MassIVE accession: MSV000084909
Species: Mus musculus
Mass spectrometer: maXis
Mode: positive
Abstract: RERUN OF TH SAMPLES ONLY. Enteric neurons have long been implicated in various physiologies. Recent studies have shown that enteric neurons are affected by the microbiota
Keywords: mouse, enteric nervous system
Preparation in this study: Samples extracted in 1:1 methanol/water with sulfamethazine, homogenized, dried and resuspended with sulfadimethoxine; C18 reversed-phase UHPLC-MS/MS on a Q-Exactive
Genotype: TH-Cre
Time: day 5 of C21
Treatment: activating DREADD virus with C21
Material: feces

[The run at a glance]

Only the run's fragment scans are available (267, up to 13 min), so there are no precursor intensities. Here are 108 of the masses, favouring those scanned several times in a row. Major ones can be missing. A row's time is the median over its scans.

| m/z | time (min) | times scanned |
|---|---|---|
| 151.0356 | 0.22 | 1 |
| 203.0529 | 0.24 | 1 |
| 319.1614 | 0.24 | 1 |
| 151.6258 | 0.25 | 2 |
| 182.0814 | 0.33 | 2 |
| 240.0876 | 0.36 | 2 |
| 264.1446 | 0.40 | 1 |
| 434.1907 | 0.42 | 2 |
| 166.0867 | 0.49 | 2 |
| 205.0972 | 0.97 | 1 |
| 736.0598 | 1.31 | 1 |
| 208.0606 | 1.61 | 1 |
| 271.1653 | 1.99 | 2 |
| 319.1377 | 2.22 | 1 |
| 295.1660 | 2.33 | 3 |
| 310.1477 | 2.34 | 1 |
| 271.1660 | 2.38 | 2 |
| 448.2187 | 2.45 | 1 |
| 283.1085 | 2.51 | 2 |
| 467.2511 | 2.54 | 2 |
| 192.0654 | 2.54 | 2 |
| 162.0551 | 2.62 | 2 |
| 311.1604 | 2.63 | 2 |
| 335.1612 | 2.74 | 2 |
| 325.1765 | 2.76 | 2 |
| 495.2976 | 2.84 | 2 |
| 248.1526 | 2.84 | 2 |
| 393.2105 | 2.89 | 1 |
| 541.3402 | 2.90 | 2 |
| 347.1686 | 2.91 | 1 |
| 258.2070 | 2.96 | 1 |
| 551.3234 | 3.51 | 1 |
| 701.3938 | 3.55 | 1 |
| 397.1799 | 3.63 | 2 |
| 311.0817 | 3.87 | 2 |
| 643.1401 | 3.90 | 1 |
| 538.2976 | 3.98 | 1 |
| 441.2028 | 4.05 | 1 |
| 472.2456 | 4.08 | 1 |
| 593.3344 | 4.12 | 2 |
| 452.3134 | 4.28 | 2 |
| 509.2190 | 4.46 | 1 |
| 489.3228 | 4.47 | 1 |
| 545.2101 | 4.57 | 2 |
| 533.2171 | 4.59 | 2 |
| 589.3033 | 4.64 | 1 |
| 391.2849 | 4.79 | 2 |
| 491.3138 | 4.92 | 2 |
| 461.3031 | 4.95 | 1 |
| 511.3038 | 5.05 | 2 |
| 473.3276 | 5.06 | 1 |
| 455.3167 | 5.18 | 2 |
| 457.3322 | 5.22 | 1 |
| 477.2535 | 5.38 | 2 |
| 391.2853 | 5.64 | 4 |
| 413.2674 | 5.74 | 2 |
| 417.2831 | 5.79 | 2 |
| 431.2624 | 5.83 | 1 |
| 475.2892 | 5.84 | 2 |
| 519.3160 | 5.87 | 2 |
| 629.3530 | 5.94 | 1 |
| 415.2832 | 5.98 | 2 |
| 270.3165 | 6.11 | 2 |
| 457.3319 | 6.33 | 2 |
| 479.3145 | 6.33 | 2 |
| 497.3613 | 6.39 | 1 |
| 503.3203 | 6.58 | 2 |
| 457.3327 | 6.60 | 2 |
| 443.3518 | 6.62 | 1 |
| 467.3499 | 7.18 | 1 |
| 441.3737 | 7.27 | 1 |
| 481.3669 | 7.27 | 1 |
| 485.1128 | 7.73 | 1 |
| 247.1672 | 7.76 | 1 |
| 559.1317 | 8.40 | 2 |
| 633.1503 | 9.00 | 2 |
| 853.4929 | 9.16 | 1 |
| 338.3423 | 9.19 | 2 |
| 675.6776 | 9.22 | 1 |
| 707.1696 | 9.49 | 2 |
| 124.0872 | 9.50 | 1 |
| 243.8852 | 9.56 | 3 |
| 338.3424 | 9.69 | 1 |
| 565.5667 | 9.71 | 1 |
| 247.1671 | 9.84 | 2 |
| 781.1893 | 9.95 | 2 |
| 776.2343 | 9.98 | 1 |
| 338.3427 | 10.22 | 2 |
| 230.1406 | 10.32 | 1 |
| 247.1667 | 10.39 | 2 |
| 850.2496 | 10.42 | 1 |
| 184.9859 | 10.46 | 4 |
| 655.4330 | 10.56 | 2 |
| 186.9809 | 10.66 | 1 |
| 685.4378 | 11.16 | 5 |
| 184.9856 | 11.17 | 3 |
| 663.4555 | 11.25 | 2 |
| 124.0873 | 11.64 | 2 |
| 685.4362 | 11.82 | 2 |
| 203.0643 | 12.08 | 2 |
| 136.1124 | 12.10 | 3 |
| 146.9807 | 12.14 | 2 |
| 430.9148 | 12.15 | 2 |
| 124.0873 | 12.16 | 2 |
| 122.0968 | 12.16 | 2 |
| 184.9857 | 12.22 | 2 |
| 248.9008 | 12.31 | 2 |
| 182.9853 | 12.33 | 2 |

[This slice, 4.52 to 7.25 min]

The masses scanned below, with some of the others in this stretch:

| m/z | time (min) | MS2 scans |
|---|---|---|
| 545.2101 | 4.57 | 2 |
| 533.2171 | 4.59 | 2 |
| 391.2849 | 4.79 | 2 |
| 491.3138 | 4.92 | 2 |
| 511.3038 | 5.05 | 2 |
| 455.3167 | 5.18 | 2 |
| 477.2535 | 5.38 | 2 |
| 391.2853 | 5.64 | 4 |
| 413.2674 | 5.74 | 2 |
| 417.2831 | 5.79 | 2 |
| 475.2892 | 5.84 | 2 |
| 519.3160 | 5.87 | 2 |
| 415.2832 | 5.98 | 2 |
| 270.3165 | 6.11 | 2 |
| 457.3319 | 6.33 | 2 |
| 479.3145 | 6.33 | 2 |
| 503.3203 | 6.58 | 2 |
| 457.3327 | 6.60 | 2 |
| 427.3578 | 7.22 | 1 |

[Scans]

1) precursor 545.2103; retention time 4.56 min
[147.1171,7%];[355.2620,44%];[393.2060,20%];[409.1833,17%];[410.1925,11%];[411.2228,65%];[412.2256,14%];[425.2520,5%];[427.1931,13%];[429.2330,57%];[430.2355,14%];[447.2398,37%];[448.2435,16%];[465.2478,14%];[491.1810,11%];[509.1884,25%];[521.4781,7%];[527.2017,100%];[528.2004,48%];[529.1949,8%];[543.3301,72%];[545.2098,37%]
Precursor loses 2 H2O to 509.1884. By mass alone: 147.1171 C11H15+.

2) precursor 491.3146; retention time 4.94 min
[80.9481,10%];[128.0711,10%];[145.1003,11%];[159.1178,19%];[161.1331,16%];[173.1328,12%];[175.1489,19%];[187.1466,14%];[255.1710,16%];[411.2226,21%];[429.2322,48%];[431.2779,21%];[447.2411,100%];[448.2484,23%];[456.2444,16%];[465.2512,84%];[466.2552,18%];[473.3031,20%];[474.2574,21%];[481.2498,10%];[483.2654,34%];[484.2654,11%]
Precursor loses H2O to 473.3031. By mass alone: 173.1328 C13H17+, 161.1331 C12H17+, 159.1178 C12H15+, 128.0711 C6H10NO2+.

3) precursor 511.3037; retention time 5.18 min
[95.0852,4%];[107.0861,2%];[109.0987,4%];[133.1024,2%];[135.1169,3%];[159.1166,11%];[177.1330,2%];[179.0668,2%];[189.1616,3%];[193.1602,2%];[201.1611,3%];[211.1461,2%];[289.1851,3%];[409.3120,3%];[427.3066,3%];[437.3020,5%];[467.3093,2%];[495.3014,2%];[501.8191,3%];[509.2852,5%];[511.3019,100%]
Tentative composition C29H44NaO6+. (p = 0.77).
Peaks:
511.3019 C29H44NaO6+ (precursor)
437.3020 C27H42NaO3+ (loss of C2H2O3)
409.3120 C28H41O2+
159.1166 C12H15+
135.1169 C10H15+
107.0861 C8H11+
95.0852 C7H11+

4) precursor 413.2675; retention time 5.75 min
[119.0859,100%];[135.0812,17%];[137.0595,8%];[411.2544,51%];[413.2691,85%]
Tentatively 7alpha-hydroxy-3-oxo-5beta-cholan-24-oate, CC(CCC(=O)O)C1CCC2C3C(O)CC4CC(=O)CCC4(C)C3CCC12C or a related isomer (C24H38O4, [M+Na]+). This scan alone may not settle the call. (p = 0.53).
Peaks:
413.2691 C24H38NaO4+ (precursor)
137.0595 C8H9O2+
135.0812 C9H11O+
119.0859 C9H11+
Structure candidates for C24H38O4 [M+Na]+, most likely first:
7alpha-hydroxy-3-oxo-5beta-cholan-24-oate, CC(CCC(=O)O)C1CCC2C3C(O)CC4CC(=O)CCC4(C)C3CCC12C (0.19)
CC(CCC(=O)O)C1CCC2C3CC(=O)C4CC(O)CCC4(C)C3CCC12C (0.12)
Apocholic acid, CC(CCC(=O)O)C1CCC2=C3CCC4CC(O)CCC4(C)C3CC(O)C21C (0.10)
3beta-Hydroxy-11-oxo-5beta-cholan-24-oic Acid, CC(CCC(=O)O)C1CCC2C3CCC4CC(O)CCC4(C)C3C(=O)CC12C (0.05)
not listed (0.54)

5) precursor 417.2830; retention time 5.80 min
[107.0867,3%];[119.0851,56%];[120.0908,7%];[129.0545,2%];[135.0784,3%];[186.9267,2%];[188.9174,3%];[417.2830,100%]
By mass alone: 119.0851 C9H11+. Formula candidates: C20H42NaO7+ 0.23.

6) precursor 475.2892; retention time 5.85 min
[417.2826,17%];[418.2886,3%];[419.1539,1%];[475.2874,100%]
[M+Na]+ of C22H44O9; best candidate, uncertain: CCCCCCCCOCCOCCOCCOCCOCCOCCOCC(=O)O. This scan alone may not settle the call. (p = 0.57).
Peaks:
475.2874 C22H44NaO9+ (precursor)
417.2826 C20H42NaO7+ (loss of C2H2O2)
Structure candidates for C22H44O9 [M+Na]+, most likely first:
CCCCCCCCOCCOCCOCCOCCOCCOCCOCC(=O)O (0.57)
not listed (0.43)

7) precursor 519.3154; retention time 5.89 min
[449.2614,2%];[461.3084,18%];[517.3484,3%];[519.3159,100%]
Tentative composition C24H48NaO10+. (p = 0.84).
Peaks:
519.3159 C24H48NaO10+ (precursor)
461.3084 C22H46NaO8+ (loss of C2H2O2)

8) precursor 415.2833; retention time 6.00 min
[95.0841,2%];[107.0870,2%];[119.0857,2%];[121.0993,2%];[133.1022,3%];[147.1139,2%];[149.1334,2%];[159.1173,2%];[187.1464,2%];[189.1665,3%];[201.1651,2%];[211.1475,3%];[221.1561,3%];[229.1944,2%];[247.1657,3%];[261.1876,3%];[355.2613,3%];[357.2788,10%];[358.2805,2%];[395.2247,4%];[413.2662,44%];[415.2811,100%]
Composition C24H40NaO4+; not identified further.

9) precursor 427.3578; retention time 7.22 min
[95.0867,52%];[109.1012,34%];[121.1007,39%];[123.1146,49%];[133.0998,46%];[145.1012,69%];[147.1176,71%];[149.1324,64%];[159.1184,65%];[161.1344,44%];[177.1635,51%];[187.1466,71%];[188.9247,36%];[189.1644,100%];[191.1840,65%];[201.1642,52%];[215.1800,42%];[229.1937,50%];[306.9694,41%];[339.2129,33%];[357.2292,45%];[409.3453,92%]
Composition C29H47O2+; not identified further.

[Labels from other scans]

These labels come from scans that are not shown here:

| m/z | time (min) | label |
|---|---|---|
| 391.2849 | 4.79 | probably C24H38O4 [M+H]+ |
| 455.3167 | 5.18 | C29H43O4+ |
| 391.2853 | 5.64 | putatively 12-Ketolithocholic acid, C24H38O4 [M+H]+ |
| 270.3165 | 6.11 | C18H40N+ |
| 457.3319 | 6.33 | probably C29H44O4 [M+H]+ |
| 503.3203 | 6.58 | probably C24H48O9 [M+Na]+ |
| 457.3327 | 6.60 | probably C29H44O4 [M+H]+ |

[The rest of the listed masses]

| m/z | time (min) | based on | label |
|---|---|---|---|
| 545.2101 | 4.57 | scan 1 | unknown |
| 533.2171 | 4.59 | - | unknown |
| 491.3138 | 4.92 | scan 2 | unknown |
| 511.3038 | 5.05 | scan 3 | tentatively C29H44NaO6+ |
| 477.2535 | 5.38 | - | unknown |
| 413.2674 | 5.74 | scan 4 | tentatively 7alpha-hydroxy-3-oxo-5beta-cholan-24-oate or an isomer, C24H38O4 [M+Na]+ |
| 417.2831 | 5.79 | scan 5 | unknown |
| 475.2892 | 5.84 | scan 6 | tentatively CCCCCCCCOCCOCCOCCOCCOCCOCCOCC(=O)O, C22H44O9 [M+Na]+, usually a lab contaminant |
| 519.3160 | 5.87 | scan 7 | tentatively C24H48NaO10+ |
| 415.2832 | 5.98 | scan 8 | probably C24H40NaO4+ |
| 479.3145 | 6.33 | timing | probably [M+Na]+ of the molecule that gives 457.3319 (C29H44O4) |
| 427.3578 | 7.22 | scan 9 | probably C29H47O2+ |

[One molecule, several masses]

- At 6.33 min, 2 masses probably come from one molecule, C29H44O4: 457.3319 [M+H]+ and 479.3145 [M+Na]+.